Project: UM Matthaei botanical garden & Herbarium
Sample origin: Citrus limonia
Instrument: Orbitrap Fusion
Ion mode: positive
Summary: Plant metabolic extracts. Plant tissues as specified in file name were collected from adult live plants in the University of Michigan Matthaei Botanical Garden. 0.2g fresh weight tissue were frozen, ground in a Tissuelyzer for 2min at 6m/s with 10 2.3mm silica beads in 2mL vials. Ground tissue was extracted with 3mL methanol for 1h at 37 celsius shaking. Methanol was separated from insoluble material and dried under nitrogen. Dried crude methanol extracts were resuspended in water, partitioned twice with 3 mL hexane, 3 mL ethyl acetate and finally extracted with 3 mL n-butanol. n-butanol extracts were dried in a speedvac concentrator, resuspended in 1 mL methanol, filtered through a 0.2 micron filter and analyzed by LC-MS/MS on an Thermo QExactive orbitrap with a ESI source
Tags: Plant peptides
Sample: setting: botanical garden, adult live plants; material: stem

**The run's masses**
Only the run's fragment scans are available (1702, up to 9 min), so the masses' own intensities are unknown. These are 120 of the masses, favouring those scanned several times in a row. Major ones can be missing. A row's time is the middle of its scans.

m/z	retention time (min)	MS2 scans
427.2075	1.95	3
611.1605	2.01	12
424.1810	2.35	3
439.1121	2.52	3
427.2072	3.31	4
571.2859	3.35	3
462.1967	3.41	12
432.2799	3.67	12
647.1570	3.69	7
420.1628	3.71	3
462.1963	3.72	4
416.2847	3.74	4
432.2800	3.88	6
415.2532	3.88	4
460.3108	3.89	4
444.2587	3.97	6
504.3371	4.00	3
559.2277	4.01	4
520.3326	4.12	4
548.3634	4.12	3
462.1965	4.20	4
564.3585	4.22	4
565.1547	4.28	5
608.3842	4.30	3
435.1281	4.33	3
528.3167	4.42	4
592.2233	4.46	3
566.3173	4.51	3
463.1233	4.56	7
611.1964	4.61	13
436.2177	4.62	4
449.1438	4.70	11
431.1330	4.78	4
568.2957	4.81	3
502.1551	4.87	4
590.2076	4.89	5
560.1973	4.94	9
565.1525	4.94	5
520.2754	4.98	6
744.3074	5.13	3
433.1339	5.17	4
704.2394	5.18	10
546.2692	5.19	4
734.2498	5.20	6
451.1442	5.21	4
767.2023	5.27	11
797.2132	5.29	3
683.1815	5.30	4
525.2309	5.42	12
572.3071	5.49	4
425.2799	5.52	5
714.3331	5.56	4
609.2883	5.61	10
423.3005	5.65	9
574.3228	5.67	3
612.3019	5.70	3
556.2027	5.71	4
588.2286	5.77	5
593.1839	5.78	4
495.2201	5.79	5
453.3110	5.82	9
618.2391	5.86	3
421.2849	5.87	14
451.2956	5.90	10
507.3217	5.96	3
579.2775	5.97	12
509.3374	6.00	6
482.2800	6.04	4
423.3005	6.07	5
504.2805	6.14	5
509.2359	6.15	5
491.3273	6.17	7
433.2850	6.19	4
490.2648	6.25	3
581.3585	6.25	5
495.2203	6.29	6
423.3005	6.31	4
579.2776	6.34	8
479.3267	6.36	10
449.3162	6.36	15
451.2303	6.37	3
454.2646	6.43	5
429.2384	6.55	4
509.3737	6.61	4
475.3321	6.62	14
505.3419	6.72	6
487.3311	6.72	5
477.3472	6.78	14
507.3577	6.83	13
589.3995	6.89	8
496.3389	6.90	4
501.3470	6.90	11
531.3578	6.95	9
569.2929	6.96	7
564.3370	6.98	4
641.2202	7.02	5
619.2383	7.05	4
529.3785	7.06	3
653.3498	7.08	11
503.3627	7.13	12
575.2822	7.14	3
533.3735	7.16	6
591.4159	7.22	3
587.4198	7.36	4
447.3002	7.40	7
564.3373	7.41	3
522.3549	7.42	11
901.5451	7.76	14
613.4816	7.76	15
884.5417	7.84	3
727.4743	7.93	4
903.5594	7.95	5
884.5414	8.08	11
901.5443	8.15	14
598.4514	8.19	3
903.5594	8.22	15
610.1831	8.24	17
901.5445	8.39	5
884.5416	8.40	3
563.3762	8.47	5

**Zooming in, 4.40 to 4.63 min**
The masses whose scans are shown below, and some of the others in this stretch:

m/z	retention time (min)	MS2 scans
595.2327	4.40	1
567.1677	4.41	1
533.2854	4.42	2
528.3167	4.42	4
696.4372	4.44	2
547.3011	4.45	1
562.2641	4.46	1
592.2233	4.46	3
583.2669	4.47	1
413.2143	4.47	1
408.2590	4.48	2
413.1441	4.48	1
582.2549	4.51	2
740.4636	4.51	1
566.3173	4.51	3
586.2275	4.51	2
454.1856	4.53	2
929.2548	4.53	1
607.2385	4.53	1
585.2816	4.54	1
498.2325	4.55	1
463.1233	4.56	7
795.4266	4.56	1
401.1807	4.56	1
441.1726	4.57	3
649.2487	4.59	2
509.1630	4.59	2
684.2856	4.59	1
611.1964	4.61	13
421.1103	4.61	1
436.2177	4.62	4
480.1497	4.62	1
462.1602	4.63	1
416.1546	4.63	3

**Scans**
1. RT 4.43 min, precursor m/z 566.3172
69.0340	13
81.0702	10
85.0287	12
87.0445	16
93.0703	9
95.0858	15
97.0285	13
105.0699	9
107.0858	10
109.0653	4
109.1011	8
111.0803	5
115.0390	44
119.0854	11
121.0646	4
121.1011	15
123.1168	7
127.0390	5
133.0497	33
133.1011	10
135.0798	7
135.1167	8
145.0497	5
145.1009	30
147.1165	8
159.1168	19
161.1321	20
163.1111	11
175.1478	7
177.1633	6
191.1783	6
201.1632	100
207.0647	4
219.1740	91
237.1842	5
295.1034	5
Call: Ion C26H48NO12+, likely [M+NH4]+ of C26H44O12; structure open.
Fragment ions:
  69.0340: C4H5O+
  81.0702: C6H9+
  85.0287: C4H5O2+
  87.0445: C4H7O2+
  93.0703: C7H9+
  95.0858: C7H11+
  97.0285: C5H5O2+
  105.0699: C8H9+
  107.0858: C8H11+
  109.0653: C7H9O+
  109.1011: C8H13+
  111.0803: C7H11O+
  115.0390: C5H7O3+
  119.0854: C9H11+
  121.0646: C8H9O+
  121.1011: C9H13+
  123.1168: C9H15+
  127.0390: C6H7O3+
  133.0497: C5H9O4+
  133.1011: C10H13+
  135.0798: C9H11O+
  135.1167: C10H15+
  145.0497: C6H9O4+
  145.1009: C11H13+
  147.1165: C11H15+
  159.1168: C12H15+
  161.1321: C12H17+
  163.1111: C11H15O+
  175.1478: C13H19+
  177.1633: C13H21+
  201.1632: C15H21+
  207.0647: C11H11O4+
  219.1740: C15H23O+
  237.1842: C15H25O2+
  295.1034: C11H19O9+

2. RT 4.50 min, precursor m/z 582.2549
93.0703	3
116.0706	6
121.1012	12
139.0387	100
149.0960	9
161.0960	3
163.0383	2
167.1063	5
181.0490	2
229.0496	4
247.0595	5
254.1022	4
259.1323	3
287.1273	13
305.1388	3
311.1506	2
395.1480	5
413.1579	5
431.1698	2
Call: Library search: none. Formula: undetermined. Fragments with one fitting formula: 149.0960 C10H13O+, 139.0387 C7H7O3+, 121.1012 C9H13+, 116.0706 C5H10NO2+.

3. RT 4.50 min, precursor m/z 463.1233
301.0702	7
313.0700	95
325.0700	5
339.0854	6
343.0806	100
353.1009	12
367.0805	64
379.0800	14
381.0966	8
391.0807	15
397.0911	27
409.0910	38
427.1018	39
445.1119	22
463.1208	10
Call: The ion is C22H23O11+. Class: Flavonoids.
Fragment ions:
  301.0702: C16H13O6+ (loss of C6H10O5)
  313.0700: C17H13O6+ (loss of C5H10O5)
  325.0700: C18H13O6+ (loss of C4H10O5)
  343.0806: C18H15O7+ (loss of C4H8O4)
  367.0805: C20H15O7+
  381.0966: C21H17O7+
  391.0807: C22H15O7+
  397.0911: C21H17O8+
  409.0910: C22H17O8+ (loss of 3 H2O)
  427.1018: C22H19O9+ (loss of 2 H2O)
  445.1119: C22H21O10+ (loss of H2O)
  463.1208: C22H23O11+ precursor

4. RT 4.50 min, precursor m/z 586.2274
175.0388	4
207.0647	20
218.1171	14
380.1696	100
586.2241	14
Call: Tentative composition C28H37NNaO11+. This ion alone may not settle the call.
Fragment ions:
  207.0647: C11H11O4+
  218.1171: C13H16NO2+
  586.2241: C28H37NNaO11+ precursor

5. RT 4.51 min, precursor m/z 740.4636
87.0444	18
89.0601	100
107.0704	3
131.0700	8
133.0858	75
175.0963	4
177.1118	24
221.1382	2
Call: Likely HO-PEG16-OH, OCCOCCOCCOCCOCCOCCOCCOCCOCCOCCOCCOCCOCCOCCOCCOCCO (C32H66O17, [M+NH4]+). Class: Organooxygen compounds.
Ranked candidates for C32H66O17 [M+NH4]+:
  HO-PEG16-OH, OCCOCCOCCOCCOCCOCCOCCOCCOCCOCCOCCOCCOCCOCCOCCOCCO: 0.84
  something else: 0.16
Fragment ions:
  87.0444: C4H7O2+
  89.0601: C4H9O2+
  131.0700: C6H11O3+
  133.0858: C6H13O3+
  175.0963: C8H15O4+
  177.1118: C8H17O4+

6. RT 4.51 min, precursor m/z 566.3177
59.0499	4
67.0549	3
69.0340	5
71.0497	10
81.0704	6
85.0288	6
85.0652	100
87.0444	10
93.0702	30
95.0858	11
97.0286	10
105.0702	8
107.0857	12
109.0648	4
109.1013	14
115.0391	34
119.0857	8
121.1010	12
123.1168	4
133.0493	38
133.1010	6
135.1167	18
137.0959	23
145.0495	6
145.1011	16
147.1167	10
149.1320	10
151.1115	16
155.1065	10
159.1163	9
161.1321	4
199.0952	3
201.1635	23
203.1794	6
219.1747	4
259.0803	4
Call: Ion C26H48NO12+, likely [M+NH4]+ of C26H44O12; structure open.
Fragment ions:
  69.0340: C4H5O+
  71.0497: C4H7O+
  81.0704: C6H9+
  85.0288: C4H5O2+
  85.0652: C5H9O+
  87.0444: C4H7O2+
  93.0702: C7H9+
  95.0858: C7H11+
  97.0286: C5H5O2+
  105.0702: C8H9+
  107.0857: C8H11+
  109.0648: C7H9O+
  109.1013: C8H13+
  115.0391: C5H7O3+
  119.0857: C9H11+
  121.1010: C9H13+
  133.0493: C5H9O4+
  133.1010: C10H13+
  135.1167: C10H15+
  137.0959: C9H13O+
  145.0495: C6H9O4+
  145.1011: C11H13+
  147.1167: C11H15+
  149.1320: C11H17+
  151.1115: C10H15O+
  155.1065: C9H15O2+
  159.1163: C12H15+
  201.1635: C15H21+
  203.1794: C15H23+

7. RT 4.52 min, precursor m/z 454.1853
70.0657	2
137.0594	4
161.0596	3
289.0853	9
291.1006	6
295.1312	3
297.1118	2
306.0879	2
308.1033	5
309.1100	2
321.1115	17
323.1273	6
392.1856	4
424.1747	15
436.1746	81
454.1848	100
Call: The ion is C25H28NO7+.
Fragment ions:
  137.0594: C8H9O2+
  289.0853: C19H13O3+ (loss of C6H15NO4)
  321.1115: C20H17O4+ (loss of C5H11NO3)
  323.1273: C20H19O4+ (loss of C5H9NO3)
  392.1856: C24H26NO4+ (loss of CH2O3)
  424.1747: C24H26NO6+ (loss of CH2O)
  436.1746: C25H26NO6+ (loss of H2O)
  454.1848: C25H28NO7+ precursor

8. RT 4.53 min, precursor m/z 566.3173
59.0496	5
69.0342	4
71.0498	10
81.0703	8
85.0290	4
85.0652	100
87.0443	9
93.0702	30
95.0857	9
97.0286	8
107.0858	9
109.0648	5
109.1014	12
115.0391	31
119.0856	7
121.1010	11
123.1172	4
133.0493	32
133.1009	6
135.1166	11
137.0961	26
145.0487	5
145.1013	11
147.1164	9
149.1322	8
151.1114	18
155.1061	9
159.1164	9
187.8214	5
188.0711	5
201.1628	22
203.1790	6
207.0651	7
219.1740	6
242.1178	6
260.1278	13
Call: Ion C26H48NO12+, likely [M+NH4]+ of C26H44O12; structure open.
Fragment ions:
  59.0496: C3H7O+
  71.0498: C4H7O+
  81.0703: C6H9+
  85.0290: C4H5O2+
  85.0652: C5H9O+
  87.0443: C4H7O2+
  93.0702: C7H9+
  95.0857: C7H11+
  97.0286: C5H5O2+
  107.0858: C8H11+
  109.0648: C7H9O+
  109.1014: C8H13+
  115.0391: C5H7O3+
  119.0856: C9H11+
  121.1010: C9H13+
  123.1172: C9H15+
  133.0493: C5H9O4+
  133.1009: C10H13+
  135.1166: C10H15+
  137.0961: C9H13O+
  145.1013: C11H13+
  147.1164: C11H15+
  149.1322: C11H17+
  151.1114: C10H15O+
  155.1061: C9H15O2+
  159.1164: C12H15+
  188.0711: C11H10NO2+
  203.1790: C15H23+
  207.0651: C11H11O4+
  219.1740: C15H23O+
  242.1178: C15H16NO2+
  260.1278: C15H18NO3+

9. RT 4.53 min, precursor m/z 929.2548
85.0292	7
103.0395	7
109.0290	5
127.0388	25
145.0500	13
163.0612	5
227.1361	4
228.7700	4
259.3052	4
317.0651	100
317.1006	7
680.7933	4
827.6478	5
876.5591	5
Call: The ion is C40H49O25+.
Fragment ions:
  85.0292: C4H5O2+
  103.0395: C4H7O3+
  109.0290: C6H5O2+
  127.0388: C6H7O3+
  145.0500: C6H9O4+
  163.0612: C6H11O5+
  317.0651: C16H13O7+

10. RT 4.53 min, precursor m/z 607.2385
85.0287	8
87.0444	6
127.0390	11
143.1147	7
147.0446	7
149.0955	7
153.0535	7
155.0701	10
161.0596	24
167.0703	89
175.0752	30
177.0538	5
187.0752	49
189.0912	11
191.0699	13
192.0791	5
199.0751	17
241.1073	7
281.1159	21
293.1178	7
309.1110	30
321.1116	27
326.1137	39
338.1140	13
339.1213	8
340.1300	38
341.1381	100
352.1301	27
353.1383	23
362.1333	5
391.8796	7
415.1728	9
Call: Tentatively Woorenoside II, COc1cc(C2Oc3c(OC)cc(C=CCOC4OC(CO)C(O)C(O)C4O)cc3C2COC(C)=O)cc(OC)c1OC or a related isomer (C30H38O13, [M+H]+). Class: 2-arylbenzofuran flavonoids.
Fragment ions:
  85.0287: C4H5O2+
  87.0444: C4H7O2+
  127.0390: C6H7O3+
  147.0446: C9H7O2+
  149.0955: C10H13O+
  155.0701: C8H11O3+
  161.0596: C10H9O2+
  167.0703: C9H11O3+
  175.0752: C11H11O2+
  187.0752: C12H11O2+
  189.0912: C12H13O2+
  191.0699: C11H11O3+
  199.0751: C13H11O2+
  241.1073: C12H17O5+
  293.1178: C19H17O3+
  321.1116: C20H17O4+
  340.1300: C20H20O5+•
  341.1381: C20H21O5+
  352.1301: C21H20O5+•
  353.1383: C21H21O5+

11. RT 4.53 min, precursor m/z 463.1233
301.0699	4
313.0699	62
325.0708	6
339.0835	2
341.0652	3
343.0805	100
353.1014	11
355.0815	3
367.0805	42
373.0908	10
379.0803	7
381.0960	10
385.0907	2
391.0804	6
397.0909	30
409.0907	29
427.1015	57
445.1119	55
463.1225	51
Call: The ion is C22H23O11+. Class: Flavonoids.
Fragment ions:
  313.0699: C17H13O6+ (loss of C5H10O5)
  325.0708: C18H13O6+ (loss of C4H10O5)
  343.0805: C18H15O7+ (loss of C4H8O4)
  353.1014: C20H17O6+ (loss of C2H6O5)
  367.0805: C20H15O7+
  381.0960: C21H17O7+
  391.0804: C22H15O7+
  397.0909: C21H17O8+
  427.1015: C22H19O9+ (loss of 2 H2O)
  445.1119: C22H21O10+ (loss of H2O)
  463.1225: C22H23O11+ precursor

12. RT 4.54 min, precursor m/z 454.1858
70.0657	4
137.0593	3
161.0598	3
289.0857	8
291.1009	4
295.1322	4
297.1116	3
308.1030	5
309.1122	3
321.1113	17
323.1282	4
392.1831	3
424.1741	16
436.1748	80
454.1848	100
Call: The ion is C25H28NO7+.
Fragment ions:
  70.0657: C4H8N+
  137.0593: C8H9O2+
  289.0857: C19H13O3+ (loss of C6H15NO4)
  295.1322: C19H19O3+ (loss of C6H9NO4)
  323.1282: C20H19O4+ (loss of C5H9NO3)
  436.1748: C25H26NO6+ (loss of H2O)
  454.1848: C25H28NO7+ precursor

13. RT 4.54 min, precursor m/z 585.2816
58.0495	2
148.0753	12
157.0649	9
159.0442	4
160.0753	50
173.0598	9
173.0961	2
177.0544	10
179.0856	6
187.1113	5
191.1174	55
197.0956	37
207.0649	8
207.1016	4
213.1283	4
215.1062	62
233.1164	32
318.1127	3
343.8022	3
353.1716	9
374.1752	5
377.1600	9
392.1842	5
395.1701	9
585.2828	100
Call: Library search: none. Formula: undetermined.

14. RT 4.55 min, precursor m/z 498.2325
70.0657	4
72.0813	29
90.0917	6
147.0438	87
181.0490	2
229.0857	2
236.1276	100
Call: Tentative composition C24H36NO10+.
Fragment ions:
  70.0657: C4H8N+
  72.0813: C4H10N+
  90.0917: C4H12NO+
  147.0438: C9H7O2+
  236.1276: C13H18NO3+

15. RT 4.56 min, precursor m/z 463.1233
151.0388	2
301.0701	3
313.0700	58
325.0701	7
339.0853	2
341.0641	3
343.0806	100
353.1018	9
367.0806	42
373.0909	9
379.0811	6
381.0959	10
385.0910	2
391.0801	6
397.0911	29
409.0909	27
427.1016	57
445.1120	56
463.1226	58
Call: The ion is C22H23O11+. Class: Flavonoids.
Fragment ions:
  313.0700: C17H13O6+ (loss of C5H10O5)
  325.0701: C18H13O6+ (loss of C4H10O5)
  343.0806: C18H15O7+ (loss of C4H8O4)
  353.1018: C20H17O6+ (loss of C2H6O5)
  367.0806: C20H15O7+
  379.0811: C21H15O7+
  397.0911: C21H17O8+
  409.0909: C22H17O8+ (loss of 3 H2O)
  427.1016: C22H19O9+ (loss of 2 H2O)
  445.1120: C22H21O10+ (loss of H2O)
  463.1226: C22H23O11+ precursor

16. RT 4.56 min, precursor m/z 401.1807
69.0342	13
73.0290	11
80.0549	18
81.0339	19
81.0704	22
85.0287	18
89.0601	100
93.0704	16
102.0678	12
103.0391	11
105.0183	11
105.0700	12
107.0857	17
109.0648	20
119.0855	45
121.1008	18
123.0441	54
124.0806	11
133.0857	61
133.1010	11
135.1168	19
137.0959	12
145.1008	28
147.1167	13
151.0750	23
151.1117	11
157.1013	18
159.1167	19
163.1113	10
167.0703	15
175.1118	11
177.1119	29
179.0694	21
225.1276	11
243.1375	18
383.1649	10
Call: Tentative composition C19H29O9+.
Fragment ions:
  69.0342: C4H5O+
  73.0290: C3H5O2+
  81.0339: C5H5O+
  81.0704: C6H9+
  85.0287: C4H5O2+
  89.0601: C4H9O2+
  93.0704: C7H9+
  103.0391: C4H7O3+
  105.0183: C3H5O4+
  105.0700: C8H9+
  107.0857: C8H11+
  109.0648: C7H9O+
  119.0855: C9H11+
  121.1008: C9H13+
  123.0441: C7H7O2+
  133.0857: C6H13O3+
  133.1010: C10H13+
  135.1168: C10H15+
  137.0959: C9H13O+
  145.1008: C11H13+
  147.1167: C11H15+
  151.0750: C9H11O2+
  151.1117: C10H15O+
  157.1013: C12H13+
  159.1167: C12H15+
  163.1113: C11H15O+
  167.0703: C9H11O3+
  175.1118: C12H15O+
  177.1119: C8H17O4+
  225.1276: C16H17O+
  243.1375: C16H19O2+

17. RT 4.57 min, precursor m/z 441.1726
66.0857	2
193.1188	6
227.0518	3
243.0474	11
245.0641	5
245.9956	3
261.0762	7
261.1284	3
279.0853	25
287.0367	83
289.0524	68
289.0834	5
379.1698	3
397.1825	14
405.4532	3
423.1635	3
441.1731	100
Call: Ion C19H30NaO10+, likely [M+Na]+ of C19H30O10; structure open.
Fragment ions:
  243.0474: C8H12NaO7+ (loss of C11H18O3)
  245.0641: C8H14NaO7+ (loss of C11H16O3)
  287.0367: C9H12NaO9+ (loss of C10H18O)
  289.0524: C9H14NaO9+ (loss of C10H16O)
  397.1825: C18H30NaO8+ (loss of CO2)
  441.1731: C19H30NaO10+ precursor

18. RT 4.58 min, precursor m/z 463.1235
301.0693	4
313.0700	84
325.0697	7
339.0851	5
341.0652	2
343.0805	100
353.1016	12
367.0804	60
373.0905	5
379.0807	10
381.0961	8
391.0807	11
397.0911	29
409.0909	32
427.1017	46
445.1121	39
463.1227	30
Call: The ion is C22H23O11+. Class: Flavonoids.
Fragment ions:
  313.0700: C17H13O6+ (loss of C5H10O5)
  343.0805: C18H15O7+ (loss of C4H8O4)
  353.1016: C20H17O6+ (loss of C2H6O5)
  367.0804: C20H15O7+
  379.0807: C21H15O7+
  381.0961: C21H17O7+
  391.0807: C22H15O7+
  397.0911: C21H17O8+
  409.0909: C22H17O8+ (loss of 3 H2O)
  427.1017: C22H19O9+ (loss of 2 H2O)
  445.1121: C22H21O10+ (loss of H2O)
  463.1227: C22H23O11+ precursor

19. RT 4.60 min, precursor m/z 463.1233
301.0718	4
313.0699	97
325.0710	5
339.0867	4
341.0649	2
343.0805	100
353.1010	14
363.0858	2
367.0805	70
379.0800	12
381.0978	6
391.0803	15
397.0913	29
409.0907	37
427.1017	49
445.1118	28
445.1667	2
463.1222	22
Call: The ion is C22H23O11+. Class: Flavonoids.
Fragment ions:
  301.0718: C16H13O6+ (loss of C6H10O5)
  325.0710: C18H13O6+ (loss of C4H10O5)
  339.0867: C19H15O6+ (loss of C3H8O5)
  343.0805: C18H15O7+ (loss of C4H8O4)
  367.0805: C20H15O7+
  381.0978: C21H17O7+
  391.0803: C22H15O7+
  397.0913: C21H17O8+
  427.1017: C22H19O9+ (loss of 2 H2O)
  463.1222: C22H23O11+ precursor

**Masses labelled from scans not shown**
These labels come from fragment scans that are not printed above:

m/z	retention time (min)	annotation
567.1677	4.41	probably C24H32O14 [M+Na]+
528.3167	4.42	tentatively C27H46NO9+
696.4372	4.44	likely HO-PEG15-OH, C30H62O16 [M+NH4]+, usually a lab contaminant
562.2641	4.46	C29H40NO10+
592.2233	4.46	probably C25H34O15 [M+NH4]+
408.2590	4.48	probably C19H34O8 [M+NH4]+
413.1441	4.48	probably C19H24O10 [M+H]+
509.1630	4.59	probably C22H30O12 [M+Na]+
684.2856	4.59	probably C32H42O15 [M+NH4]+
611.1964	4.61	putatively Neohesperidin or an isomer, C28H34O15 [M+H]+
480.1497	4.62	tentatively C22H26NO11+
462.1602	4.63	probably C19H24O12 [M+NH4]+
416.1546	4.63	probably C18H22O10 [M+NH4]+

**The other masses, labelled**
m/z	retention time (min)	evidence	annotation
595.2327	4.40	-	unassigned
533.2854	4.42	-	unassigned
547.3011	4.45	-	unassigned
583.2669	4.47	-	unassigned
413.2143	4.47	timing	probably [M+Na]+ of the molecule that gives 408.2590 (C19H34O8)
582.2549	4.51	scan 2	unassigned
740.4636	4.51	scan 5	likely HO-PEG16-OH, C32H66O17 [M+NH4]+, usually a lab contaminant
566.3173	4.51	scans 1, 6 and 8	probably C26H44O12 [M+NH4]+
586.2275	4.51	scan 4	tentatively C28H37NNaO11+
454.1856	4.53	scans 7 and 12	C25H28NO7+
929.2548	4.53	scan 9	C40H49O25+
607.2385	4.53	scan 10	tentatively Woorenoside II or an isomer, C30H38O13 [M+H]+
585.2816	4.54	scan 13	unassigned
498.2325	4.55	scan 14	tentatively C24H36NO10+
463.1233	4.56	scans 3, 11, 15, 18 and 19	C22H23O11+
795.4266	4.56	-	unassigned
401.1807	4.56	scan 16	tentatively C19H29O9+
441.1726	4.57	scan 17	probably C19H30O10 [M+Na]+
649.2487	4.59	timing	probably [M+H-H2O]+ of the molecule that gives 684.2856 (C32H42O15)
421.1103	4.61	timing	probably [M+Na]+ of the molecule that gives 416.1546 (C18H22O10)
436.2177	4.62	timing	probably [M+NH4]+ of the molecule that gives 441.1726 (C19H30O10)

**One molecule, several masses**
- At 4.48 min, 2 masses probably come from one molecule, C19H34O8: 408.2590 [M+NH4]+ and 413.2143 [M+Na]+.
- At 4.57 min, 2 masses probably come from one molecule, C19H30O10: 441.1726 [M+Na]+ and 436.2177 [M+NH4]+.
- At 4.59 min, 2 masses probably come from one molecule, C32H42O15: 684.2856 [M+NH4]+ and 649.2487 [M+H-H2O]+.
- At 4.63 min, 2 masses probably come from one molecule, C18H22O10: 416.1546 [M+NH4]+ and 421.1103 [M+Na]+.